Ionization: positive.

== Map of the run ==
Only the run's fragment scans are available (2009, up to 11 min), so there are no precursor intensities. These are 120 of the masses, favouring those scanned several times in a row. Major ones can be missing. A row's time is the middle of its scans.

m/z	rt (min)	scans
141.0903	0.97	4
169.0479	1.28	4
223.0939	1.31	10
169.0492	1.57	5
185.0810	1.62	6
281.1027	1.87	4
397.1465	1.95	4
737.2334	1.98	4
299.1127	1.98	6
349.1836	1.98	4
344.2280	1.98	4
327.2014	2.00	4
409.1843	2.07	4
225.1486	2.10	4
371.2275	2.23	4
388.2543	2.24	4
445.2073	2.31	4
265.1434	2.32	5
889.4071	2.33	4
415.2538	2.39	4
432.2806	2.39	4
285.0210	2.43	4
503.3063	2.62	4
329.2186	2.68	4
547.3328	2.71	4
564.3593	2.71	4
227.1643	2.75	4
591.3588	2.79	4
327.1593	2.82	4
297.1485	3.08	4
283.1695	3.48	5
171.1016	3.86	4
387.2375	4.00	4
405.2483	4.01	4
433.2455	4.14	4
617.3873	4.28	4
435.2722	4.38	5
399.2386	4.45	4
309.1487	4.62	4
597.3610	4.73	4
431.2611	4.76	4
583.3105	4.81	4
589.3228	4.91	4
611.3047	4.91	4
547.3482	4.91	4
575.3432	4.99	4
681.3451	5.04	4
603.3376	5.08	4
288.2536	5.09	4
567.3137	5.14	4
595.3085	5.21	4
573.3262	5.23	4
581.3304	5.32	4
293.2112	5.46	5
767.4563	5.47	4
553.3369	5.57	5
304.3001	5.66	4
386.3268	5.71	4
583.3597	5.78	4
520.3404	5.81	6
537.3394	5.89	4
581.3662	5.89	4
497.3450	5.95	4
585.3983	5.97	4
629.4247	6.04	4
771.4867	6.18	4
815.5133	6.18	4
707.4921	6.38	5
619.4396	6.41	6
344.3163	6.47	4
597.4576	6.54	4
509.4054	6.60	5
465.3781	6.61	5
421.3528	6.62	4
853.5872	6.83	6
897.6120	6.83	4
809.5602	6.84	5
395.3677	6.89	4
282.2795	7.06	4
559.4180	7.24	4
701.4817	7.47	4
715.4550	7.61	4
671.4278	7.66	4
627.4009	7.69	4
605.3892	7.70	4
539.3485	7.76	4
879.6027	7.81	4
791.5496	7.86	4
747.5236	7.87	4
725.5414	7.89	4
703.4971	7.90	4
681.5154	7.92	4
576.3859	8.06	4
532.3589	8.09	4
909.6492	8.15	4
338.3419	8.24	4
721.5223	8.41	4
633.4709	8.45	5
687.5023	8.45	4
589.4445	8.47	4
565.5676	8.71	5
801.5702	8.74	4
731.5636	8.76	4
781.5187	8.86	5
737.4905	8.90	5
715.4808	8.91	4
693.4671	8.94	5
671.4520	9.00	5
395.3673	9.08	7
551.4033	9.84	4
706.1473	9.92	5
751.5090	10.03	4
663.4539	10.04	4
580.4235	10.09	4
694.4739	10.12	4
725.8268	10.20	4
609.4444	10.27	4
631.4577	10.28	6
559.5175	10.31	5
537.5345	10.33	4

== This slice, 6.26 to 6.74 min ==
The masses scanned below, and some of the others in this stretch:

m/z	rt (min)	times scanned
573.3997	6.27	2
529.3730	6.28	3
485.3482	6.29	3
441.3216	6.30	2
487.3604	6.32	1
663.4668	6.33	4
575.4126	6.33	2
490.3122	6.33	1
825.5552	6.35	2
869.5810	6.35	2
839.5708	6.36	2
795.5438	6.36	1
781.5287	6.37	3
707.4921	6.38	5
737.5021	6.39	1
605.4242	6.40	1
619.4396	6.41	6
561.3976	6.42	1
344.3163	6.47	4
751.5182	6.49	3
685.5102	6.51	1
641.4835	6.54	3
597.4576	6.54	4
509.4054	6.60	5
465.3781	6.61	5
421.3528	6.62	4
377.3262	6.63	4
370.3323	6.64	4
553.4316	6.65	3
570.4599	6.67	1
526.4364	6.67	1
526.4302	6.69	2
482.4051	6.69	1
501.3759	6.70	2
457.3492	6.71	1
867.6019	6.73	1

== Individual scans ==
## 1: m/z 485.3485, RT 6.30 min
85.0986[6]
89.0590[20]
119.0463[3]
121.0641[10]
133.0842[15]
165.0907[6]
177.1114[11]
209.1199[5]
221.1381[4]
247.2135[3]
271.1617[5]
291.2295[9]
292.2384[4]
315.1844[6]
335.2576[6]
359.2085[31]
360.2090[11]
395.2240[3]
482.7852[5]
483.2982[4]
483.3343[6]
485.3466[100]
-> Ion formula C27H49O7+; adduct and structure open. This scan alone may not settle the call.

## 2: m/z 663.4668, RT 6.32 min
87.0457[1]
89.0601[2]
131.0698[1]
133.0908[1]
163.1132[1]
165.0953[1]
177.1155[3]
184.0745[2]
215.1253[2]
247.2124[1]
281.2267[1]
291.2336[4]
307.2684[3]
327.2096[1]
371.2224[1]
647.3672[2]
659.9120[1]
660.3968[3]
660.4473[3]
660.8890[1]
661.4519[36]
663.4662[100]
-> Tentative composition C33H68NaO11+. Another ion of the same compound would help confirm this.

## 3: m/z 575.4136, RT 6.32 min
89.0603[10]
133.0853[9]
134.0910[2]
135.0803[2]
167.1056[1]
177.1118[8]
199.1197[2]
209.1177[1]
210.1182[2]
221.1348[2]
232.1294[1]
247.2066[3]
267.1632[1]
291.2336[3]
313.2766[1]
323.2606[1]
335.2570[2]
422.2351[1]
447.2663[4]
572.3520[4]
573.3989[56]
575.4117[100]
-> Tentative composition C29H60NaO9+. Another ion of the same compound would help confirm this.

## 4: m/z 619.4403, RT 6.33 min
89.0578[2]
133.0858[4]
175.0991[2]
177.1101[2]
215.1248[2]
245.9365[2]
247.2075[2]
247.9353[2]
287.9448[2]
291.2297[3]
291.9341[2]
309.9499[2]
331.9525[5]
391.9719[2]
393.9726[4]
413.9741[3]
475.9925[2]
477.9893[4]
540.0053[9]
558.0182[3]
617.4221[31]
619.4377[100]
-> Tentative composition C31H64NaO10+. Another ion of the same compound would help confirm this.

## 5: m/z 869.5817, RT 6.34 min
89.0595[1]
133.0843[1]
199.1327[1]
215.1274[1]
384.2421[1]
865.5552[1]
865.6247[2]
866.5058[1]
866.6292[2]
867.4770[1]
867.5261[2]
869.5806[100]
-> Tentative composition C42H86NaO16+. Another ion of the same compound would help confirm this.

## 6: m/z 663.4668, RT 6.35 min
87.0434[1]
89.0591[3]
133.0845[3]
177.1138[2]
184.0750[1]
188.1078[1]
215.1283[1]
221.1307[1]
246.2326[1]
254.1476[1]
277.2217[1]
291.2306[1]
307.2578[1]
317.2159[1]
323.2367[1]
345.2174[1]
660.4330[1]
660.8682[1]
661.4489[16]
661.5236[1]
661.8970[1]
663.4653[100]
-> Tentative composition C33H68NaO11+. Another ion of the same compound would help confirm this.

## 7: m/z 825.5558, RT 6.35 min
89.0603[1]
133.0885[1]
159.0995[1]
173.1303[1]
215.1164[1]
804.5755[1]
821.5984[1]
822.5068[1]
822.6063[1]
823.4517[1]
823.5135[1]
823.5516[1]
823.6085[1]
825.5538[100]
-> Tentative composition C40H82NaO15+. Another ion of the same compound would help confirm this.

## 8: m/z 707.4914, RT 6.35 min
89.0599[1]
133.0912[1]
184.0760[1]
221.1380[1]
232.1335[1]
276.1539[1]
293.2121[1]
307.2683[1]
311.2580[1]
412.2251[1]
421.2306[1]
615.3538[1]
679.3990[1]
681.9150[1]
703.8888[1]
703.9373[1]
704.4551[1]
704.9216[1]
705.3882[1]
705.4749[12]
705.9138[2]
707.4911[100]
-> Tentative composition C46H69NaO2P+. This scan alone may not settle the call.

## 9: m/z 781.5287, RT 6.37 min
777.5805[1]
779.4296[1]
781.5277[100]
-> Tentative composition C38H78NaO14+. Another ion of the same compound would help confirm this.

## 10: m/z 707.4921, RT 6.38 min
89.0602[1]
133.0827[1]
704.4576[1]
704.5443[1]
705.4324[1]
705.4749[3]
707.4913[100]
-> Tentative composition C46H69NaO2P+. This scan alone may not settle the call.

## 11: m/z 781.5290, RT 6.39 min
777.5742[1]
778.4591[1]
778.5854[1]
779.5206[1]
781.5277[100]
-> Tentative composition C38H78NaO14+. Another ion of the same compound would help confirm this.

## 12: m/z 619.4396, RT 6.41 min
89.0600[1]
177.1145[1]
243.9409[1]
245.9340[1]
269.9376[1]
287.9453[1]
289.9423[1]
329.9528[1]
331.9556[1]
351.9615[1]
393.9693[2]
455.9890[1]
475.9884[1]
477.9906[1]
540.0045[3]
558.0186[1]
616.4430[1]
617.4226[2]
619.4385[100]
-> Tentative composition C31H64NaO10+. Another ion of the same compound would help confirm this.

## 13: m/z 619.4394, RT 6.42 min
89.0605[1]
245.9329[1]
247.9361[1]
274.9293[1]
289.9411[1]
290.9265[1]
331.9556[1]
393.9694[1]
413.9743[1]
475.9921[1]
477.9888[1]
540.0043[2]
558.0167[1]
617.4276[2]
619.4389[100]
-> Tentative composition C31H64NaO10+. Another ion of the same compound would help confirm this.

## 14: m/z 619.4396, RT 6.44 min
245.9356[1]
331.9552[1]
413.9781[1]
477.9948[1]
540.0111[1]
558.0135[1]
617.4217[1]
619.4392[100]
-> Tentative composition C31H64NaO10+. Another ion of the same compound would help confirm this.

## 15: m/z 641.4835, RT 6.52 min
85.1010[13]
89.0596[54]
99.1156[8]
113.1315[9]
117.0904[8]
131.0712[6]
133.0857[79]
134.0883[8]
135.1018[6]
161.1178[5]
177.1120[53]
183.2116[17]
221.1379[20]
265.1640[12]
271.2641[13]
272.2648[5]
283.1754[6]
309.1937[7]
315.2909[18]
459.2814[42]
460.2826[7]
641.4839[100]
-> [M+H]+ of C33H68O11; a weak lead is C13-Alcohol-10-ethoxylate, CCCCCCCCCCCCCOCCOCCOCCOCCOCCOCCOCCOCCOCCOCCO or something close to it. Confidence 0.51. Class: Organooxygen compounds.
Fragment ions: 641.4839 C33H69O11+ precursor; 459.2814 C20H43O11+; 283.1754 C12H27O7+; 265.1640 C12H25O6+; 221.1379 C10H21O5+; 183.2116 C13H27+; 177.1120 C8H17O4+; 161.1178 C8H17O3+; 135.1018 C6H15O3+; 133.0857 C6H13O3+; 131.0712 C6H11O3+; 117.0904 C6H13O2+; 113.1315 C8H17+; 89.0596 C4H9O2+; 85.1010 C6H13+
Ranked candidates for C33H68O11 [M+H]+: C13-Alcohol-10-ethoxylate, CCCCCCCCCCCCCOCCOCCOCCOCCOCCOCCOCCOCCOCCOCCO, p=0.34; CC(C)CCCCCCCCCCOCCOCCOCCOCCOCCOCCOCCOCCOCCOCCO, p=0.03; something else, p=0.63

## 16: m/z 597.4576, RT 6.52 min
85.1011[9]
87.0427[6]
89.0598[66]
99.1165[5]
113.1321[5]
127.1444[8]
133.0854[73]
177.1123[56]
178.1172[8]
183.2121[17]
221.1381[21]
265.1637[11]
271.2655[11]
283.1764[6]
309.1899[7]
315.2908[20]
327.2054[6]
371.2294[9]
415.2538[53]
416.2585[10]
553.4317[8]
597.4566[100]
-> Likely formula C31H64O10 ([M+H]+, ion C31H65O10+). Confidence 0.84.
Fragment ions: 597.4566 C31H65O10+ precursor; 553.4317 C29H61O9+ (C2H4O lost); 415.2538 C18H39O10+; 309.1899 C14H29O7+; 265.1637 C12H25O6+; 221.1381 C10H21O5+; 177.1123 C8H17O4+; 133.0854 C6H13O3+; 113.1321 C8H17+; 99.1165 C7H15+; 89.0598 C4H9O2+; 85.1011 C6H13+
Ranked candidates for C31H64O10 [M+H]+: CCCCCCCCCCCCCOCCOCCOCCOCCOCCOCCOCCOCCOCCO, p=0.35; CCCCCCCCCCC(C)COCCOCCOCCOCCOCCOCCOCCOCCOCCO, p=0.04; CC(C)CCCCCCCCCCOCCOCCOCCOCCOCCOCCOCCOCCOCCO, p=0.04; CCCCCCCC(CCCCC)OCCOCCOCCOCCOCCOCCOCCOCCOCCO, p=0.03; something else, p=0.54

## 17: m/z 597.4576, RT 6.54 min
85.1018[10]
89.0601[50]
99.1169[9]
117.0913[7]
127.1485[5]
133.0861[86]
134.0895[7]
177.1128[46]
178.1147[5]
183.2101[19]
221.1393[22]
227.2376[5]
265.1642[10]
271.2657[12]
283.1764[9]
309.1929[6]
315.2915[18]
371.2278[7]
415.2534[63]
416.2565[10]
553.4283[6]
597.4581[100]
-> Likely formula C31H64O10 ([M+H]+, ion C31H65O10+). Confidence 0.81. Class: Organooxygen compounds.
Fragment ions: 597.4581 C31H65O10+ precursor; 415.2534 C18H39O10+; 371.2278 C16H35O9+; 265.1642 C12H25O6+; 227.2376 C15H31O+; 221.1393 C10H21O5+; 183.2101 C13H27+; 177.1128 C8H17O4+; 133.0861 C6H13O3+; 127.1485 C9H19+; 117.0913 C6H13O2+; 99.1169 C7H15+; 89.0601 C4H9O2+; 85.1018 C6H13+
Ranked candidates for C31H64O10 [M+H]+: CCCCCCCCCCCCCOCCOCCOCCOCCOCCOCCOCCOCCOCCO, p=0.35; CCCCCCCCCCC(C)COCCOCCOCCOCCOCCOCCOCCOCCOCCO, p=0.04; CC(C)CCCCCCCCCCOCCOCCOCCOCCOCCOCCOCCOCCOCCO, p=0.04; CCCCCCCC(CCCCC)OCCOCCOCCOCCOCCOCCOCCOCCOCCO, p=0.03; something else, p=0.54

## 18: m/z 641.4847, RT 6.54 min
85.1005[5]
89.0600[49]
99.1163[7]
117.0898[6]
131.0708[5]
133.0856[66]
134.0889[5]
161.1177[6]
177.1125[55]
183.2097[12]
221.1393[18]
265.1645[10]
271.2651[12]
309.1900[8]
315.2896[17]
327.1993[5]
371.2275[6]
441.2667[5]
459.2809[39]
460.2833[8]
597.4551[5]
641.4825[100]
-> [M+H]+ of C33H68O11; a weak lead is C13-Alcohol-10-ethoxylate, CCCCCCCCCCCCCOCCOCCOCCOCCOCCOCCOCCOCCOCCOCCO or something close to it. Confidence 0.51. Class: Organooxygen compounds.
Fragment ions: 641.4825 C33H69O11+ precursor; 597.4551 C31H65O10+ (C2H4O lost); 459.2809 C20H43O11+; 371.2275 C16H35O9+; 315.2896 C19H39O3+; 309.1900 C14H29O7+; 265.1645 C12H25O6+; 221.1393 C10H21O5+; 183.2097 C13H27+; 177.1125 C8H17O4+; 161.1177 C8H17O3+; 133.0856 C6H13O3+; 131.0708 C6H11O3+; 99.1163 C7H15+; 89.0600 C4H9O2+; 85.1005 C6H13+
Ranked candidates for C33H68O11 [M+H]+: C13-Alcohol-10-ethoxylate, CCCCCCCCCCCCCOCCOCCOCCOCCOCCOCCOCCOCCOCCOCCO, p=0.34; CC(C)CCCCCCCCCCOCCOCCOCCOCCOCCOCCOCCOCCOCCOCCO, p=0.03; something else, p=0.63

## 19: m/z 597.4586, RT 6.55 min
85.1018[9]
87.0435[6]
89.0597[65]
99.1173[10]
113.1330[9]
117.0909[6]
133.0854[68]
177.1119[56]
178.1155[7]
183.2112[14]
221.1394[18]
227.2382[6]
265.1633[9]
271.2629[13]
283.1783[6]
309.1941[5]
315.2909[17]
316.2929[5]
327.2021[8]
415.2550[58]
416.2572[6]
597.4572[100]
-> Likely formula C31H64O10 ([M+H]+, ion C31H65O10+). Confidence 0.84. Class: Organooxygen compounds.
Fragment ions: 597.4572 C31H65O10+ precursor; 415.2550 C18H39O10+; 327.2021 C14H31O8+; 271.2629 C17H35O2+; 183.2112 C13H27+; 177.1119 C8H17O4+; 133.0854 C6H13O3+; 117.0909 C6H13O2+; 113.1330 C8H17+; 99.1173 C7H15+; 89.0597 C4H9O2+; 87.0435 C4H7O2+; 85.1018 C6H13+
Ranked candidates for C31H64O10 [M+H]+: CCCCCCCCCCCCCOCCOCCOCCOCCOCCOCCOCCOCCOCCO, p=0.35; CCCCCCCCCCC(C)COCCOCCOCCOCCOCCOCCOCCOCCOCCO, p=0.04; CC(C)CCCCCCCCCCOCCOCCOCCOCCOCCOCCOCCOCCOCCO, p=0.04; CCCCCCCC(CCCCC)OCCOCCOCCOCCOCCOCCOCCOCCOCCO, p=0.03; something else, p=0.54

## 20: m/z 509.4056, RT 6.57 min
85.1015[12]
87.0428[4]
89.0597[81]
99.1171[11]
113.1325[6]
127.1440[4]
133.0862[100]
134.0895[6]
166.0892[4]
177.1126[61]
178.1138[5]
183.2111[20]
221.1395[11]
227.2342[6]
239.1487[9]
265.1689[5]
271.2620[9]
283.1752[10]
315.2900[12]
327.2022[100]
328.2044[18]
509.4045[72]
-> Likely formula C27H56O8 ([M+H]+, ion C27H57O8+). Confidence 0.89.
Fragment ions: 509.4045 C27H57O8+ precursor; 327.2022 C14H31O8+; 315.2900 C19H39O3+; 283.1752 C12H27O7+; 239.1487 C10H23O6+; 183.2111 C13H27+; 113.1325 C8H17+; 99.1171 C7H15+; 85.1015 C6H13+
Ranked candidates for C27H56O8 [M+H]+: CCCCCCCCCCCCCOCCOCCOCCOCCOCCOCCOCCO, p=0.27; CC(C)CCCCCCCCCCOCCOCCOCCOCCOCCOCCOCCO, p=0.11; something else, p=0.62

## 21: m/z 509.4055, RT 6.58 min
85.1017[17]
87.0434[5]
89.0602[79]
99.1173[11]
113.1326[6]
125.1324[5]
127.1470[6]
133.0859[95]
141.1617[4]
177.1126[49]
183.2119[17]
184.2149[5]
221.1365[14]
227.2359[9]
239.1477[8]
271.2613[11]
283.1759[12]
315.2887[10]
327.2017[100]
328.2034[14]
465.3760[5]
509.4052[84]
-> Likely formula C27H56O8 ([M+H]+, ion C27H57O8+). Confidence 0.90.
Fragment ions: 327.2017 C14H31O8+; 315.2887 C19H39O3+; 283.1759 C12H27O7+; 125.1324 C9H17+; 113.1326 C8H17+; 99.1173 C7H15+; 87.0434 C4H7O2+; 85.1017 C6H13+
Ranked candidates for C27H56O8 [M+H]+: CCCCCCCCCCCCCOCCOCCOCCOCCOCCOCCOCCO, p=0.27; CC(C)CCCCCCCCCCOCCOCCOCCOCCOCCOCCOCCO, p=0.11; something else, p=0.62

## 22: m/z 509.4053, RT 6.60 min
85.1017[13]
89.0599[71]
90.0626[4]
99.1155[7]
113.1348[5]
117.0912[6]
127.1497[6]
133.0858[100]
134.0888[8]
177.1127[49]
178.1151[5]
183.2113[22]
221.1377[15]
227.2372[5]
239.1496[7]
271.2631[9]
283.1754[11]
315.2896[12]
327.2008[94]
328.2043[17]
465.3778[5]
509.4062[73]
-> Likely formula C27H56O8 ([M+H]+, ion C27H57O8+). Confidence 0.90.
Fragment ions: 509.4062 C27H57O8+ precursor; 465.3778 C25H53O7+ (C2H4O lost); 327.2008 C14H31O8+; 315.2896 C19H39O3+; 283.1754 C12H27O7+; 271.2631 C17H35O2+; 239.1496 C10H23O6+; 227.2372 C15H31O+; 183.2113 C13H27+; 117.0912 C6H13O2+; 85.1017 C6H13+
Ranked candidates for C27H56O8 [M+H]+: CCCCCCCCCCCCCOCCOCCOCCOCCOCCOCCOCCO, p=0.27; CC(C)CCCCCCCCCCOCCOCCOCCOCCOCCOCCOCCO, p=0.11; something else, p=0.62

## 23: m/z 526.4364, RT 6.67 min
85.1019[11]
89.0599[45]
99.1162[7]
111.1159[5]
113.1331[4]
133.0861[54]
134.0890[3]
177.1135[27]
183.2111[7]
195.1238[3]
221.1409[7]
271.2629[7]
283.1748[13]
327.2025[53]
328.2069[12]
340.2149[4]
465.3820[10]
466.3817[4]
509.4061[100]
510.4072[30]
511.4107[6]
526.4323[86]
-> Fragments with one fitting formula: 133.0861 C6H13O3+, 89.0599 C4H9O2+. Commonly read as 133.0861 (polyethylene glycol unit), 89.0599 (polyethylene glycol unit), though other structures fit.

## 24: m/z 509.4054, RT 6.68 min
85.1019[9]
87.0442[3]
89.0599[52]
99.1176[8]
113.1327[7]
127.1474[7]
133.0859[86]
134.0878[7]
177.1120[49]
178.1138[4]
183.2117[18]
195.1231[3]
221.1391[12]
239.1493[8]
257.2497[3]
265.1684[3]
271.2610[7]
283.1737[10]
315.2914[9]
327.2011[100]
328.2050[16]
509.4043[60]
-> Likely formula C27H56O8 ([M+H]+, ion C27H57O8+). Confidence 0.90.
Fragment ions: 509.4043 C27H57O8+ precursor; 327.2011 C14H31O8+; 239.1493 C10H23O6+; 183.2117 C13H27+; 127.1474 C9H19+; 113.1327 C8H17+; 99.1176 C7H15+; 85.1019 C6H13+
Ranked candidates for C27H56O8 [M+H]+: CCCCCCCCCCCCCOCCOCCOCCOCCOCCOCCOCCO, p=0.27; CC(C)CCCCCCCCCCOCCOCCOCCOCCOCCOCCOCCO, p=0.11; something else, p=0.62

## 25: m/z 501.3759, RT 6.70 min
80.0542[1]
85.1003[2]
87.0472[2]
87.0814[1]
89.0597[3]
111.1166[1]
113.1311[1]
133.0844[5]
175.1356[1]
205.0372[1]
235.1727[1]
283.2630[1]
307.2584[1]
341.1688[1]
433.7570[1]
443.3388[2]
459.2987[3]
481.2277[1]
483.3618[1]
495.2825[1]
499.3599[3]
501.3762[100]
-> Tentative composition C26H54NaO7+. This scan alone may not settle the call.

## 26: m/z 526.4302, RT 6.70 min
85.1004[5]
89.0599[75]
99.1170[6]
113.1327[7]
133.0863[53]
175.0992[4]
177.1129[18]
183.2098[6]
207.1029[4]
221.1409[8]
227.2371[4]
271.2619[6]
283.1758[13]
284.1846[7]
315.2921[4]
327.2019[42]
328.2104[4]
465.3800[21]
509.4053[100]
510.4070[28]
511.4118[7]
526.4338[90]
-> Likely formula C27H56O8 ([M+NH4]+, ion C27H60NO8+). Confidence 0.90. Class: Organooxygen compounds.
Fragment ions: 509.4053 C27H57O8+ (NH3 lost); 465.3800 C25H53O7+ (C2H7NO lost); 327.2019 C14H31O8+; 283.1758 C12H27O7+; 227.2371 C15H31O+; 183.2098 C13H27+; 113.1327 C8H17+; 99.1170 C7H15+; 85.1004 C6H13+
Ranked candidates for C27H56O8 [M+NH4]+: CCCCCCCCCCCCCOCCOCCOCCOCCOCCOCCOCCO, p=0.23; CC(C)CCCCCCCCCCOCCOCCOCCOCCOCCOCCOCCO, p=0.16; something else, p=0.61

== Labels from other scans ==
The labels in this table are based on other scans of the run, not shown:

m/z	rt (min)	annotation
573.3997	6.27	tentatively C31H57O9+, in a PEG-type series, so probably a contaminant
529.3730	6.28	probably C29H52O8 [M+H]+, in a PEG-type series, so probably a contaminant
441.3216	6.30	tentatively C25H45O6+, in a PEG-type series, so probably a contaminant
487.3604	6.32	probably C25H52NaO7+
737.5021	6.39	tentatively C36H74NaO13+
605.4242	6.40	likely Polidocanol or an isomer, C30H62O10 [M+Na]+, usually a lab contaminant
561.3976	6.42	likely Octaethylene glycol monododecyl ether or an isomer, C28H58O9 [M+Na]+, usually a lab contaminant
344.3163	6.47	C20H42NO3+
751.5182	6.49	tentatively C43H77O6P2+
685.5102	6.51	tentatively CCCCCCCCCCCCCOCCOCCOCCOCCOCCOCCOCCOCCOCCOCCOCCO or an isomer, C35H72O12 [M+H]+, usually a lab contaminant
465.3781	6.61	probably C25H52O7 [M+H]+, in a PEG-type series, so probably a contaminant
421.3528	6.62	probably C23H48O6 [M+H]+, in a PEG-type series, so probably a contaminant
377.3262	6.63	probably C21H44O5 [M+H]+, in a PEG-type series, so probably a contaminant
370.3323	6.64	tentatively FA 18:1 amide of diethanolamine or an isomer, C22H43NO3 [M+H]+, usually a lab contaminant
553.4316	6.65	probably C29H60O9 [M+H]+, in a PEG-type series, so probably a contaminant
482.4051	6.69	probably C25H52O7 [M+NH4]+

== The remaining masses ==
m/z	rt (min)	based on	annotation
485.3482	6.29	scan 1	probably C27H49O7+, in a PEG-type series, so probably a contaminant
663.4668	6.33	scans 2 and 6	tentatively C33H68NaO11+
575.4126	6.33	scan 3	tentatively C29H60NaO9+
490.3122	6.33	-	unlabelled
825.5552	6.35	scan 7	tentatively C40H82NaO15+
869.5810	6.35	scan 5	tentatively C42H86NaO16+
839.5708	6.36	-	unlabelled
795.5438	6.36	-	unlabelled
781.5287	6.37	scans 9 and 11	tentatively C38H78NaO14+
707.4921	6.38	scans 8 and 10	tentatively C46H69NaO2P+
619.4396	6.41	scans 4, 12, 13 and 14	tentatively C31H64NaO10+
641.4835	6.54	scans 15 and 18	tentatively C13-Alcohol-10-ethoxylate or an isomer, C33H68O11 [M+H]+, usually a lab contaminant
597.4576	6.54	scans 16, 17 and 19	probably C31H64O10 [M+H]+, in a PEG-type series, so probably a contaminant
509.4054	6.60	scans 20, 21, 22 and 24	probably C27H56O8 [M+H]+, in a PEG-type series, so probably a contaminant
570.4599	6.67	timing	probably [M+NH4]+ of the molecule that gives 553.4316 (C29H60O9), in a PEG-type series, so probably a contaminant
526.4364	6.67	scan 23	unlabelled
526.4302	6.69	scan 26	probably C27H56O8 [M+NH4]+
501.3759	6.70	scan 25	tentatively C26H54NaO7+
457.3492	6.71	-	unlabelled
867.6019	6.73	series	likely an ethoxylated polymer, one of a series with steps of C2H4O

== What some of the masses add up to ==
- At 6.65 min, 2 masses probably come from one molecule, C29H60O9, in a PEG-type series, so probably a contaminant: 553.4316 [M+H]+ and 570.4599 [M+NH4]+.